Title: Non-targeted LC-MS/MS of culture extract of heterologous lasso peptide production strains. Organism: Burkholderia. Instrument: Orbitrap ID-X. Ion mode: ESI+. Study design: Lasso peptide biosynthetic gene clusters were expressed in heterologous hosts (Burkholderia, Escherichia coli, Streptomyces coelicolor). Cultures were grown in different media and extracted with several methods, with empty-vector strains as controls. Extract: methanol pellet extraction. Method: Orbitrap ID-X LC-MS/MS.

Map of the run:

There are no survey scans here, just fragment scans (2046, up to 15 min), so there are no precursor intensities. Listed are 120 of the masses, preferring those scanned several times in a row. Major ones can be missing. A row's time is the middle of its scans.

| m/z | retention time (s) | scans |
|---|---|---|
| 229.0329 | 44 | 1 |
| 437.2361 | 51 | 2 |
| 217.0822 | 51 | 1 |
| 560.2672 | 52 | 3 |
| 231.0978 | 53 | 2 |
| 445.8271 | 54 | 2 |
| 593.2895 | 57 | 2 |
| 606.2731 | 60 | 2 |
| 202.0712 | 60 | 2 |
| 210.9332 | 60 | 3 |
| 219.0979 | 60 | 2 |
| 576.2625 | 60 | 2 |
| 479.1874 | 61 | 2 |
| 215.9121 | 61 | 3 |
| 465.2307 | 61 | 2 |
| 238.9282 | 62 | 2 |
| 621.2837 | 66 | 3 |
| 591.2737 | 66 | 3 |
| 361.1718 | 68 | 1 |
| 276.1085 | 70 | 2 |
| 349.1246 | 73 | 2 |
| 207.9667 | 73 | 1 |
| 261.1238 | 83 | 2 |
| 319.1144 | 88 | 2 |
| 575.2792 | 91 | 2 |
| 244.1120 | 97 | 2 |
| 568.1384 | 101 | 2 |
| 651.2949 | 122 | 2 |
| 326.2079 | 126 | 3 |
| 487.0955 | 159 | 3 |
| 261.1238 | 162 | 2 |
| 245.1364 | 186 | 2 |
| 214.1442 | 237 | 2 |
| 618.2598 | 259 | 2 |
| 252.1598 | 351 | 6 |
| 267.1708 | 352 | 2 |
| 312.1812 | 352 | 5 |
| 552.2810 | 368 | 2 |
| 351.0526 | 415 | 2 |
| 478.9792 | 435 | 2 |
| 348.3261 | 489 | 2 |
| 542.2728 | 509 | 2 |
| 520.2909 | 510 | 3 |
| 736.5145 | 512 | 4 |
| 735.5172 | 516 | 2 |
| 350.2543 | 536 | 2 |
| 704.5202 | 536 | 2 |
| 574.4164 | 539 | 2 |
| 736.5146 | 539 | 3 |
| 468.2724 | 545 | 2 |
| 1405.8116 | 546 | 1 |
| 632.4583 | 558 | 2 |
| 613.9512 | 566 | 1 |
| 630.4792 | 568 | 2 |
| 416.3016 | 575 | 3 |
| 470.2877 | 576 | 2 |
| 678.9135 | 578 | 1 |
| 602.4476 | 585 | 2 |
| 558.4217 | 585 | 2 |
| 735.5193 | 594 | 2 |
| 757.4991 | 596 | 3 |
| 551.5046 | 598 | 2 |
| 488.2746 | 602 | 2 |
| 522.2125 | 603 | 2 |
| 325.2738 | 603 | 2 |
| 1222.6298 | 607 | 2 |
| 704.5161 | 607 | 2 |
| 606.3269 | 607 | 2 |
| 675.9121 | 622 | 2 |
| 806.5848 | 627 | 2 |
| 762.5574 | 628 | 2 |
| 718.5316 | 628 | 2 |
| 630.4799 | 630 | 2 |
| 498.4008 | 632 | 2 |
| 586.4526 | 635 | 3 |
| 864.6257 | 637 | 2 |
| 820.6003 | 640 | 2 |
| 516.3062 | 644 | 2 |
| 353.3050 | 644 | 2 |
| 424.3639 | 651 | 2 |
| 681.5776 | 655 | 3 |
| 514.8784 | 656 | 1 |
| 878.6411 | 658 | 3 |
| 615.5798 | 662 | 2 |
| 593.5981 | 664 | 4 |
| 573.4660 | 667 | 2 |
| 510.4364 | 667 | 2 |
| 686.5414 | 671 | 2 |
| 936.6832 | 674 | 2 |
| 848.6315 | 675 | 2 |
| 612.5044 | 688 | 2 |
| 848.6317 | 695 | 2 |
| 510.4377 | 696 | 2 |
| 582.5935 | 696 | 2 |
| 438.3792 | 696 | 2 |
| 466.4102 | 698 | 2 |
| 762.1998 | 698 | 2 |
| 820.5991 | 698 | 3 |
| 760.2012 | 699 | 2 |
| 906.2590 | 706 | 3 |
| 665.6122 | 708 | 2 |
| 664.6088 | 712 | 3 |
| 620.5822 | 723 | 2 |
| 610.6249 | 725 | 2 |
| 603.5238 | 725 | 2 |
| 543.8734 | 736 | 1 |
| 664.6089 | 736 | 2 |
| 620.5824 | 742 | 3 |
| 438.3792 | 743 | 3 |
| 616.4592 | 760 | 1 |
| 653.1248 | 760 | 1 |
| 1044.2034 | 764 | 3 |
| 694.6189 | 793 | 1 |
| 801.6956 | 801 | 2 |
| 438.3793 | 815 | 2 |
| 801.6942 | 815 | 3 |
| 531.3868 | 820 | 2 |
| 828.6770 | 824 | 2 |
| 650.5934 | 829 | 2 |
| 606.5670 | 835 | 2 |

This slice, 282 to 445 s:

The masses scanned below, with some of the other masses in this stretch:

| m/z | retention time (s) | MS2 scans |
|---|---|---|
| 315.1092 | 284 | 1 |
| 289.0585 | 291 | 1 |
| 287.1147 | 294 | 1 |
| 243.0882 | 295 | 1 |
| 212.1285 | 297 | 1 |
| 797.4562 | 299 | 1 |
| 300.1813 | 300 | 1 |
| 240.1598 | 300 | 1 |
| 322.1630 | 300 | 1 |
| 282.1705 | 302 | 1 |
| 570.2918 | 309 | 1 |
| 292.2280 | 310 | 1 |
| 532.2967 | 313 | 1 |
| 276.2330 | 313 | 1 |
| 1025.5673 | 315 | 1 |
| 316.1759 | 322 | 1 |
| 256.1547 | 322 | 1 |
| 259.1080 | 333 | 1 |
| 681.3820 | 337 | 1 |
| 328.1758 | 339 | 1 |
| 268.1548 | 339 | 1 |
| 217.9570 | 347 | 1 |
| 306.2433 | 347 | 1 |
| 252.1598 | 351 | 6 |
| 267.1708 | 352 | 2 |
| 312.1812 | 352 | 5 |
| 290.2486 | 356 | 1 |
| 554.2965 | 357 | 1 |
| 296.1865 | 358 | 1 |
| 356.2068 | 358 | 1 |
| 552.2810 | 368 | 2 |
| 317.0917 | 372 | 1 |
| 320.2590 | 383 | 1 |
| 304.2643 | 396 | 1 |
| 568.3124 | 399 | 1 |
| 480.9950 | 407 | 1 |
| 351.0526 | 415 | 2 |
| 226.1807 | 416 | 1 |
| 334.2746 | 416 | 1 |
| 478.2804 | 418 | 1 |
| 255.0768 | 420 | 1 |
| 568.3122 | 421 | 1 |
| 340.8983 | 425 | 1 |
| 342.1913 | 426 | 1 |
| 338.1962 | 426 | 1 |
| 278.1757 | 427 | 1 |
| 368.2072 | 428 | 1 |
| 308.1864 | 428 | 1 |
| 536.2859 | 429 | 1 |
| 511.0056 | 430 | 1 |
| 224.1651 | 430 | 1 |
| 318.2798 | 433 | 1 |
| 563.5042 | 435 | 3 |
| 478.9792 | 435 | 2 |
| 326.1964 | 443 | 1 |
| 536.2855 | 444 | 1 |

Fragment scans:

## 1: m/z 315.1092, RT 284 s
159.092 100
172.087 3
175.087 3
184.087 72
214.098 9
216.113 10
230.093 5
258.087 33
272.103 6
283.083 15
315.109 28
Likely formula C15H14N4O4 ([M+H]+, ion C15H15N4O4+). Class: Pteridines and derivatives.
Peak formulas, by exact mass: 315.109: C15H15N4O4+ (precursor) | 283.083: C14H11N4O3+ | 272.103: C14H14N3O3+ | 258.087: C13H12N3O3+ | 230.093: C12H12N3O2+ | 216.113: C12H14N3O+ | 214.098: C12H12N3O+ | 184.087: C11H10N3+ | 159.092: C10H11N2+

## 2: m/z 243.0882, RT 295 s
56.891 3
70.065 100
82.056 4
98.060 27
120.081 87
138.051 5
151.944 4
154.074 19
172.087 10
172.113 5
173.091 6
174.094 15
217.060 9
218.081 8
Likely formula C12H10N4O2 ([M+H]+, ion C12H11N4O2+).

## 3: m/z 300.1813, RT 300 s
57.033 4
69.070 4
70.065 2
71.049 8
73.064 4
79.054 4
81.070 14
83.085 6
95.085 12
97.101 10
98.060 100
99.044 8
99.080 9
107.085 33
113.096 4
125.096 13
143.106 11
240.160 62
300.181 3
Ion formula C15H26NO5+; adduct and structure open.
Peak formulas, by exact mass: 300.181: C15H26NO5+ (precursor) | 240.160: C13H22NO3+ | 143.106: C8H15O2+ | 125.096: C8H13O+ | 107.085: C8H11+ | 99.080: C6H11O+ | 99.044: C5H7O2+ | 98.060: C5H8NO+ | 97.101: C7H13+ | 95.085: C7H11+ | 83.085: C6H11+ | 81.070: C6H9+ | 79.054: C6H7+ | 71.049: C4H7O+ | 69.070: C5H9+

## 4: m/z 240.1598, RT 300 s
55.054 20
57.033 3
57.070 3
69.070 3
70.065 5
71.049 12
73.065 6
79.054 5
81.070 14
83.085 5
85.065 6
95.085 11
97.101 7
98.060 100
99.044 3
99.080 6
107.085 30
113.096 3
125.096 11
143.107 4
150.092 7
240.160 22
Ion formula C13H22NO3+; adduct and structure open.
Peak formulas, by exact mass: 240.160: C13H22NO3+ (precursor) | 150.092: C9H12NO+ | 143.107: C8H15O2+ | 125.096: C8H13O+ | 107.085: C8H11+ | 99.080: C6H11O+ | 98.060: C5H8NO+ | 97.101: C7H13+ | 95.085: C7H11+ | 85.065: C5H9O+ | 83.085: C6H11+ | 81.070: C6H9+ | 79.054: C6H7+ | 73.065: C4H9O+ | 71.049: C4H7O+ | 70.065: C4H8N+ | 55.054: C4H7+

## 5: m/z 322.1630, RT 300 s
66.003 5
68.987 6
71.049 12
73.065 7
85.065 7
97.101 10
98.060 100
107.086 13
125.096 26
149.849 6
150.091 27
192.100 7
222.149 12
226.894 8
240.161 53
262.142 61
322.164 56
Ion formula C15H25NNaO5+; adduct and structure open. Another ion of the same compound would help confirm this.
Peak formulas, by exact mass: 322.164: C15H25NNaO5+ (precursor) | 262.142: C13H21NNaO3+ | 222.149: C13H20NO2+ | 192.100: C9H15NNaO2+ | 150.091: C9H12NO+ | 125.096: C8H13O+ | 107.086: C8H11+ | 98.060: C5H8NO+ | 97.101: C7H13+ | 85.065: C5H9O+ | 73.065: C4H9O+ | 71.049: C4H7O+

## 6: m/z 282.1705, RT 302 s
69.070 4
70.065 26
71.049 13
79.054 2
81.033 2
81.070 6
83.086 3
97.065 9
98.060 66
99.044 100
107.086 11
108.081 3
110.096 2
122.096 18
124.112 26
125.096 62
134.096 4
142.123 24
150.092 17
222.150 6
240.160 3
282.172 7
Ion formula C15H24NO4+; adduct and structure open.
Peak formulas, by exact mass: 282.172: C15H24NO4+ (precursor) | 222.150: C13H20NO2+ | 150.092: C9H12NO+ | 142.123: C8H16NO+ | 134.096: C9H12N+ | 125.096: C8H13O+ | 124.112: C8H14N+ | 122.096: C8H12N+ | 107.086: C8H11+ | 99.044: C5H7O2+ | 98.060: C5H8NO+ | 97.065: C6H9O+ | 81.070: C6H9+ | 71.049: C4H7O+ | 70.065: C4H8N+

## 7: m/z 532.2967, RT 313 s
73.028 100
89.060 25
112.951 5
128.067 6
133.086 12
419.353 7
Likely formula C22H42O13 ([M+NH4]+, ion C22H46NO13+). Class: Carboxylic acids and derivatives.
Peak formulas, by exact mass: 89.060: C4H9O2+ | 73.028: C3H5O2+
Structure candidates for C22H42O13 [M+NH4]+, most likely first: O=C(O)CCOCCOCCOCCOCCOCCOCCOCCOCCOCCC(=O)O, p=0.18 | O=COCCOCCOCCOCCOCCOCCOCCOCCOCCOCCOC=O (in silico), p=0.09 | O=CC(=O)OCCOCCOCCOCCOCCOCCOCCOCCOCCOCCO (in silico), p=0.03 | something else, p=0.70

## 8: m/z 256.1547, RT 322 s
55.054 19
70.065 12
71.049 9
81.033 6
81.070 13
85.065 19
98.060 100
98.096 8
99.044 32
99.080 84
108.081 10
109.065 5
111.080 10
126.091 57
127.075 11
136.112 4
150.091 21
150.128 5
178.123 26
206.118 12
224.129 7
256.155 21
Ion formula C13H22NO4+; adduct and structure open.
Peak formulas, by exact mass: 256.155: C13H22NO4+ (precursor) | 206.118: C12H16NO2+ | 178.123: C11H16NO+ | 150.128: C10H16N+ | 150.091: C9H12NO+ | 136.112: C9H14N+ | 127.075: C7H11O2+ | 126.091: C7H12NO+ | 111.080: C7H11O+ | 109.065: C7H9O+ | 108.081: C7H10N+ | 99.080: C6H11O+ | 99.044: C5H7O2+ | 98.096: C6H12N+ | 98.060: C5H8NO+ | 85.065: C5H9O+ | 81.070: C6H9+ | 81.033: C5H5O+ | 71.049: C4H7O+ | 70.065: C4H8N+ | 55.054: C4H7+

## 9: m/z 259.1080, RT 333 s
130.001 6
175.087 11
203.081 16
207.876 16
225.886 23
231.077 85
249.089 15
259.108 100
Ion formula C14H15N2O3+; adduct and structure open.
Peak formulas, by exact mass: 259.108: C14H15N2O3+ (precursor) | 231.077: C12H11N2O3+ | 203.081: C11H11N2O2+ | 175.087: C10H11N2O+

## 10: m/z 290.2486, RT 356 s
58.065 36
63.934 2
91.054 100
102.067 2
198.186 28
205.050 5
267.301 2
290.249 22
Likely formula C19H32NO ([M]+, ion C19H32NO+). Class: Benzene and substituted derivatives.
Peak formulas, by exact mass: 290.249: C19H32NO+ (precursor) | 198.186: C12H24NO+ | 91.054: C7H7+ | 58.065: C3H8N+
Structure candidates for C19H32NO [M]+, most likely first: CC(=O)CCCCCCCC[N+](C)(C)Cc1ccccc1 (in silico), p=0.23 | something else, p=0.77

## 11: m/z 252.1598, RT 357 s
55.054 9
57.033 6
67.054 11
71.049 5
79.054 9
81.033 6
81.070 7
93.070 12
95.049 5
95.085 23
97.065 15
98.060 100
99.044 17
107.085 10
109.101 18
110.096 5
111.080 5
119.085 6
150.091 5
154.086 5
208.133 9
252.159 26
Ion formula C14H22NO3+; adduct and structure open.
Peak formulas, by exact mass: 252.159: C14H22NO3+ (precursor) | 208.133: C12H18NO2+ | 154.086: C8H12NO2+ | 150.091: C9H12NO+ | 119.085: C9H11+ | 111.080: C7H11O+ | 110.096: C7H12N+ | 109.101: C8H13+ | 107.085: C8H11+ | 99.044: C5H7O2+ | 98.060: C5H8NO+ | 97.065: C6H9O+ | 95.085: C7H11+ | 95.049: C6H7O+ | 93.070: C7H9+ | 81.070: C6H9+ | 81.033: C5H5O+ | 79.054: C6H7+ | 71.049: C4H7O+ | 67.054: C5H7+ | 57.033: C3H5O+ | 55.054: C4H7+

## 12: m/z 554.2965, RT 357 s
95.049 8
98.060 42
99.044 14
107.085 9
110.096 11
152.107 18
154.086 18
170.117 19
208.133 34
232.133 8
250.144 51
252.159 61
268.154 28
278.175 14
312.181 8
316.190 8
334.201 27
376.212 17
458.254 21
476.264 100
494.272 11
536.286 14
Ion formula C28H44NO10+; adduct and structure open.
Peak formulas, by exact mass: 536.286: C28H42NO9+ | 494.272: C26H40NO8+ | 476.264: C26H38NO7+ | 458.254: C26H36NO6+ | 376.212: C21H30NO5+ | 334.201: C19H28NO4+ | 316.190: C19H26NO3+ | 312.181: C16H26NO5+ | 278.175: C16H24NO3+ | 268.154: C14H22NO4+ | 252.159: C14H22NO3+ | 250.144: C14H20NO3+ | 232.133: C14H18NO2+ | 208.133: C12H18NO2+ | 170.117: C9H16NO2+ | 154.086: C8H12NO2+ | 152.107: C9H14NO+ | 110.096: C7H12N+ | 107.085: C8H11+ | 99.044: C5H7O2+ | 98.060: C5H8NO+ | 95.049: C6H7O+

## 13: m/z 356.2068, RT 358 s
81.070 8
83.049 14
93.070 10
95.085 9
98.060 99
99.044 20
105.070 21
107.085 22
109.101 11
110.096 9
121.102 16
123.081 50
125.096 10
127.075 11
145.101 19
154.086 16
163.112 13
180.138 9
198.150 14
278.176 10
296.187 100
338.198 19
Ion formula C18H30NO6+; adduct and structure open.
Peak formulas, by exact mass: 278.176: C16H24NO3+ | 180.138: C11H18NO+ | 163.112: C11H15O+ | 154.086: C8H12NO2+ | 145.101: C11H13+ | 127.075: C7H11O2+ | 125.096: C8H13O+ | 123.081: C8H11O+ | 121.102: C9H13+ | 110.096: C7H12N+ | 109.101: C8H13+ | 107.085: C8H11+ | 105.070: C8H9+ | 99.044: C5H7O2+ | 98.060: C5H8NO+ | 95.085: C7H11+ | 93.070: C7H9+ | 83.049: C5H7O+ | 81.070: C6H9+

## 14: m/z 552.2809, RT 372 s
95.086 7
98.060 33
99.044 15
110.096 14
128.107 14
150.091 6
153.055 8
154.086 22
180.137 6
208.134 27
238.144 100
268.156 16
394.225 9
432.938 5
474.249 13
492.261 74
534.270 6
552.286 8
Ion formula C28H42NO10+; adduct and structure open.
Peak formulas, by exact mass: 552.286: C28H42NO10+ (precursor) | 534.270: C28H40NO9+ | 492.261: C26H38NO8+ | 474.249: C26H36NO7+ | 238.144: C13H20NO3+ | 208.134: C12H18NO2+ | 180.137: C11H18NO+ | 154.086: C8H12NO2+ | 153.055: C8H9O3+ | 150.091: C9H12NO+ | 128.107: C7H14NO+ | 110.096: C7H12N+ | 99.044: C5H7O2+ | 98.060: C5H8NO+ | 95.086: C7H11+

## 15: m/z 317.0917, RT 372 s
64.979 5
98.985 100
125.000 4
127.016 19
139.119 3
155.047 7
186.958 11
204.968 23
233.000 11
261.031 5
Likely formula C10H22O7P2 ([M+H]+, ion C10H23O7P2+).
Peak formulas, by exact mass: 155.047: C4H12O4P+ | 127.016: C2H8O4P+ | 125.000: C2H6O4P+ | 98.985: H4O4P+
Structure candidates for C10H22O7P2 [M+H]+, most likely first: 2-diethoxyphosphorylethenyl diethyl phosphate, CCOP(=O)(C=COP(=O)(OCC)OCC)OCC, p=0.14 | 1-diethoxyphosphorylethenyl diethyl phosphate, C=C(OP(=O)(OCC)OCC)P(=O)(OCC)OCC, p=0.08 | CCOP(=O)(OCC)C(=CO)P(=O)(OCC)OCC (in silico), p=0.06 | something else, p=0.72

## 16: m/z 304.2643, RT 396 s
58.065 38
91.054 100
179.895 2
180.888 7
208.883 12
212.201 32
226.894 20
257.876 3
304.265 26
Likely formula C20H34NO ([M]+, ion C20H34NO+). Class: Benzene and substituted derivatives.
Peak formulas, by exact mass: 304.265: C20H34NO+ (precursor) | 212.201: C13H26NO+ | 91.054: C7H7+ | 58.065: C3H8N+
Structure candidates for C20H34NO [M]+, most likely first: CC(=O)CCCCCCCCC[N+](C)(C)Cc1ccccc1 (in silico), p=0.22 | something else, p=0.78

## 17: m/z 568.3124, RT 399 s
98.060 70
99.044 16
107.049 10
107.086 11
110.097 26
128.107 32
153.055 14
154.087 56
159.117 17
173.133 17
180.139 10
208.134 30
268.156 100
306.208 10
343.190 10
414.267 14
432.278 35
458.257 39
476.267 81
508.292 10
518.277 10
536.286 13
Likely formula C29H45NO10 ([M+H]+, ion C29H46NO10+).

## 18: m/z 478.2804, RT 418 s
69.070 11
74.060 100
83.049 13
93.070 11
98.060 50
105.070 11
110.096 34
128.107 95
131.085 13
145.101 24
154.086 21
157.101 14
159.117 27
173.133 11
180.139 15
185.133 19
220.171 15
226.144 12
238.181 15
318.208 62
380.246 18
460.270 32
Likely formula C26H39NO7 ([M+H]+, ion C26H40NO7+).
Peak formulas, by exact mass: 460.270: C26H38NO6+ | 318.208: C19H28NO3+ | 238.181: C14H24NO2+ | 226.144: C12H20NO3+ | 185.133: C14H17+ | 180.139: C11H18NO+ | 173.133: C13H17+ | 159.117: C12H15+ | 157.101: C12H13+ | 154.086: C8H12NO2+ | 145.101: C11H13+ | 131.085: C10H11+ | 128.107: C7H14NO+ | 110.096: C7H12N+ | 105.070: C8H9+ | 98.060: C5H8NO+ | 93.070: C7H9+ | 83.049: C5H7O+ | 74.060: C3H8NO+ | 69.070: C5H9+

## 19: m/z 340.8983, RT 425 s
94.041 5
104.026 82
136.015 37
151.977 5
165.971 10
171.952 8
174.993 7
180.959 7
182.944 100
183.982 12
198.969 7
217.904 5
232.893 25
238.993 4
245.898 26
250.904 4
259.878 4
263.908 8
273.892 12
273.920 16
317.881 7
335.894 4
Reads as inorganic or metal-containing ion.

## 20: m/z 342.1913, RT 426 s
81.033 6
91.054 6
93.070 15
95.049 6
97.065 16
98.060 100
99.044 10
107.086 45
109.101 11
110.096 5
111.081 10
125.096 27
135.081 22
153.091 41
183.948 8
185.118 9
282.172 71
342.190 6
Ion formula C17H28NO6+; adduct and structure open.
Peak formulas, by exact mass: 342.190: C17H28NO6+ (precursor) | 185.118: C10H17O3+ | 153.091: C9H13O2+ | 135.081: C9H11O+ | 125.096: C8H13O+ | 111.081: C7H11O+ | 110.096: C7H12N+ | 109.101: C8H13+ | 107.086: C8H11+ | 99.044: C5H7O2+ | 98.060: C5H8NO+ | 97.065: C6H9O+ | 95.049: C6H7O+ | 93.070: C7H9+ | 91.054: C7H7+ | 81.033: C5H5O+

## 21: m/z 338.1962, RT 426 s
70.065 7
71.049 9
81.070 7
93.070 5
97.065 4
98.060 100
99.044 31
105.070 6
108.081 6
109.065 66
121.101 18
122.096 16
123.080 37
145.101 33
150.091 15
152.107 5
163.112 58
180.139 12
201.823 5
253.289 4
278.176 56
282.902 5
Likely CC(=O)OC(C)C=CC(=O)NC1CCC(CC=C(C)C=O)OC1C (C18H27NO5, [M+H]+).
Peak formulas, by exact mass: 180.139: C11H18NO+ | 163.112: C11H15O+ | 152.107: C9H14NO+ | 150.091: C9H12NO+ | 145.101: C11H13+ | 123.080: C8H11O+ | 122.096: C8H12N+ | 121.101: C9H13+ | 109.065: C7H9O+ | 108.081: C7H10N+ | 105.070: C8H9+ | 99.044: C5H7O2+ | 98.060: C5H8NO+ | 97.065: C6H9O+ | 93.070: C7H9+ | 81.070: C6H9+ | 71.049: C4H7O+ | 70.065: C4H8N+
Structure candidates for C18H27NO5 [M+H]+, most likely first: CC(=O)OC(C)C=CC(=O)NC1CCC(CC=C(C)C=O)OC1C, p=0.71 | C=CC(C)=CCC1OCC(NC(=O)C=CC(C)OC(C)=O)C(C)O1, p=0.05 | something else, p=0.24

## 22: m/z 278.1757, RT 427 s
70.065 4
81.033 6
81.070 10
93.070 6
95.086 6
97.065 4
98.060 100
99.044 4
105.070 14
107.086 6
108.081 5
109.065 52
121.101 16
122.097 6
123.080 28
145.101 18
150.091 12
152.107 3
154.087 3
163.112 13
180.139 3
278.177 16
Ion formula C16H24NO3+; adduct and structure open.
Peak formulas, by exact mass: 278.177: C16H24NO3+ (precursor) | 163.112: C11H15O+ | 150.091: C9H12NO+ | 145.101: C11H13+ | 123.080: C8H11O+ | 122.097: C8H12N+ | 121.101: C9H13+ | 109.065: C7H9O+ | 108.081: C7H10N+ | 107.086: C8H11+ | 105.070: C8H9+ | 98.060: C5H8NO+ | 95.086: C7H11+ | 93.070: C7H9+ | 81.070: C6H9+ | 81.033: C5H5O+ | 70.065: C4H8N+

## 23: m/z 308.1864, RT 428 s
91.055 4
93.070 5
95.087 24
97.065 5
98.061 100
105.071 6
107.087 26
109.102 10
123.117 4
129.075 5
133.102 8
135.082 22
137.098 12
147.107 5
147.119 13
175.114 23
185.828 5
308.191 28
By mass alone: 97.065 C6H9O+, 93.070 C7H9+.

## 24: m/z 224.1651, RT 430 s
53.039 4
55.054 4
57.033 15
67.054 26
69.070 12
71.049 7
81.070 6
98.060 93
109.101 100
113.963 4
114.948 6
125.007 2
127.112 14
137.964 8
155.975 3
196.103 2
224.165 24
Likely formula C13H21NO2 ([M+H]+, ion C13H22NO2+).
Peak formulas, by exact mass: 224.165: C13H22NO2+ (precursor) | 127.112: C8H15O+ | 109.101: C8H13+ | 98.060: C5H8NO+ | 81.070: C6H9+ | 71.049: C4H7O+ | 69.070: C5H9+ | 67.054: C5H7+ | 57.033: C3H5O+ | 55.054: C4H7+

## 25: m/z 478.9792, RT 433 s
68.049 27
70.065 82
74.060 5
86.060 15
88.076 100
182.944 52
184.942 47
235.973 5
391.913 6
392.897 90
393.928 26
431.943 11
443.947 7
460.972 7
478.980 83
By mass alone: 88.076 C4H10NO+, 86.060 C4H8NO+, 70.065 C4H8N+, 68.049 C4H6N+.

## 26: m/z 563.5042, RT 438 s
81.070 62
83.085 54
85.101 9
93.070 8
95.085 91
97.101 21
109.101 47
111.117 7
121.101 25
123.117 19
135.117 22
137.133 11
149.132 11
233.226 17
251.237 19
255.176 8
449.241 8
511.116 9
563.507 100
Level 4: C36H67O4+.
Peak formulas, by exact mass: 563.507: C36H67O4+ (precursor) | 251.237: C17H31O+ | 233.226: C17H29+ | 149.132: C11H17+ | 137.133: C10H17+ | 135.117: C10H15+ | 123.117: C9H15+ | 121.101: C9H13+ | 111.117: C8H15+ | 109.101: C8H13+ | 97.101: C7H13+ | 95.085: C7H11+ | 93.070: C7H9+ | 85.101: C6H13+ | 83.085: C6H11+ | 81.070: C6H9+

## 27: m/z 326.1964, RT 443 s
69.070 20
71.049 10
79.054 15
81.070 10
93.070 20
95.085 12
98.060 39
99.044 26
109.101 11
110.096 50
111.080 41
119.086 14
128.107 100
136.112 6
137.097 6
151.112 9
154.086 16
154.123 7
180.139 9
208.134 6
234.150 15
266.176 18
Likely formula C17H27NO5 ([M+H]+, ion C17H28NO5+).
Peak formulas, by exact mass: 266.176: C15H24NO3+ | 234.150: C14H20NO2+ | 180.139: C11H18NO+ | 154.123: C9H16NO+ | 154.086: C8H12NO2+ | 151.112: C10H15O+ | 137.097: C9H13O+ | 136.112: C9H14N+ | 128.107: C7H14NO+ | 119.086: C9H11+ | 111.080: C7H11O+ | 110.096: C7H12N+ | 109.101: C8H13+ | 99.044: C5H7O2+ | 98.060: C5H8NO+ | 95.085: C7H11+ | 93.070: C7H9+ | 81.070: C6H9+ | 79.054: C6H7+ | 71.049: C4H7O+ | 69.070: C5H9+

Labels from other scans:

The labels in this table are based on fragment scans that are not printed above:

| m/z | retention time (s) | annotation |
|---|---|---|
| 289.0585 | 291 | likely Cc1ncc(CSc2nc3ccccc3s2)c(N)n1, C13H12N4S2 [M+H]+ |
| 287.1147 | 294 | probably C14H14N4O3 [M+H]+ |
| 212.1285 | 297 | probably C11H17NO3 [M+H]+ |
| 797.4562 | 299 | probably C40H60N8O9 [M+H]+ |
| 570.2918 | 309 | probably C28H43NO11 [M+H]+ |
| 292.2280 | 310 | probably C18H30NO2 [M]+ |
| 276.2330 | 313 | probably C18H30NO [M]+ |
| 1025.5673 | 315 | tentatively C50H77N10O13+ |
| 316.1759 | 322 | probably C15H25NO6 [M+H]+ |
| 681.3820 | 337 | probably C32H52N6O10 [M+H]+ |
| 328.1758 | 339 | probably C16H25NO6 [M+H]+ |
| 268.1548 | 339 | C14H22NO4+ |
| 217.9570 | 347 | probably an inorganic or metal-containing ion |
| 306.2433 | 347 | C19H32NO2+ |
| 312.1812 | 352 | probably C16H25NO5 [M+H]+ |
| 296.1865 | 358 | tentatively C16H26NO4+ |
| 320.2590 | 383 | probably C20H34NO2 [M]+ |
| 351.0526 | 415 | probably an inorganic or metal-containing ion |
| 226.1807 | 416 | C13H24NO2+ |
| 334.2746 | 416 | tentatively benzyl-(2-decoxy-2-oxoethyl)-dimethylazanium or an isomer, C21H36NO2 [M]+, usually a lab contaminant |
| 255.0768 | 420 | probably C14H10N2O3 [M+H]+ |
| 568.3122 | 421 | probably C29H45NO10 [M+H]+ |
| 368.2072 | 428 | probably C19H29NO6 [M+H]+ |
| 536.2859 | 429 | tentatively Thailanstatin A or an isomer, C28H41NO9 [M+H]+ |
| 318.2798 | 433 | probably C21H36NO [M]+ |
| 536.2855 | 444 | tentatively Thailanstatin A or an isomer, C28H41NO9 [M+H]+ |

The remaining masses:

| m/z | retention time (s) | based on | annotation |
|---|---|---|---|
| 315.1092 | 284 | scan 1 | probably C15H14N4O4 [M+H]+ |
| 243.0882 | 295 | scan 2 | probably C12H10N4O2 [M+H]+ |
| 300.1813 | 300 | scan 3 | C15H26NO5+ |
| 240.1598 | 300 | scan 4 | C13H22NO3+ |
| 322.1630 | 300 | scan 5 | probably C15H25NNaO5+ |
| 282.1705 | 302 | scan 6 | C15H24NO4+ |
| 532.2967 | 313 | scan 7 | probably C22H42O13 [M+NH4]+ |
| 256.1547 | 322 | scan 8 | C13H22NO4+ |
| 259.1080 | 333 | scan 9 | C14H15N2O3+ |
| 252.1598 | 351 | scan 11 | C14H22NO3+ |
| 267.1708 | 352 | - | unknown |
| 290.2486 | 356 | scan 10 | probably C19H32NO [M]+ |
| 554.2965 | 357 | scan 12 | C28H44NO10+ |
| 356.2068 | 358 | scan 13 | C18H30NO6+ |
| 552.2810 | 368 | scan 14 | C28H42NO10+ |
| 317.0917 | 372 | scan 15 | probably C10H22O7P2 [M+H]+ |
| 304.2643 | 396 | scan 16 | probably C20H34NO [M]+ |
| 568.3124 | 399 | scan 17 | probably C29H45NO10 [M+H]+ |
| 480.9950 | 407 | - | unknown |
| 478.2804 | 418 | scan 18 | probably C26H39NO7 [M+H]+ |
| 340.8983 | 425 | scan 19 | probably an inorganic or metal-containing ion |
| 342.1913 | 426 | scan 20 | C17H28NO6+ |
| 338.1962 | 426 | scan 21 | likely CC(=O)OC(C)C=CC(=O)NC1CCC(CC=C(C)C=O)OC1C, C18H27NO5 [M+H]+ |
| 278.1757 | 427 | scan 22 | C16H24NO3+ |
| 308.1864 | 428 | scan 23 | unknown |
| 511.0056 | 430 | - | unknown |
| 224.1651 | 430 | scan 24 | probably C13H21NO2 [M+H]+ |
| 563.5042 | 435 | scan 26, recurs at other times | C36H67O4+ (perhaps background, or a peak's tail) |
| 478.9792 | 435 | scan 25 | unknown |
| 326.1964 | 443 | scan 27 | probably C17H27NO5 [M+H]+ |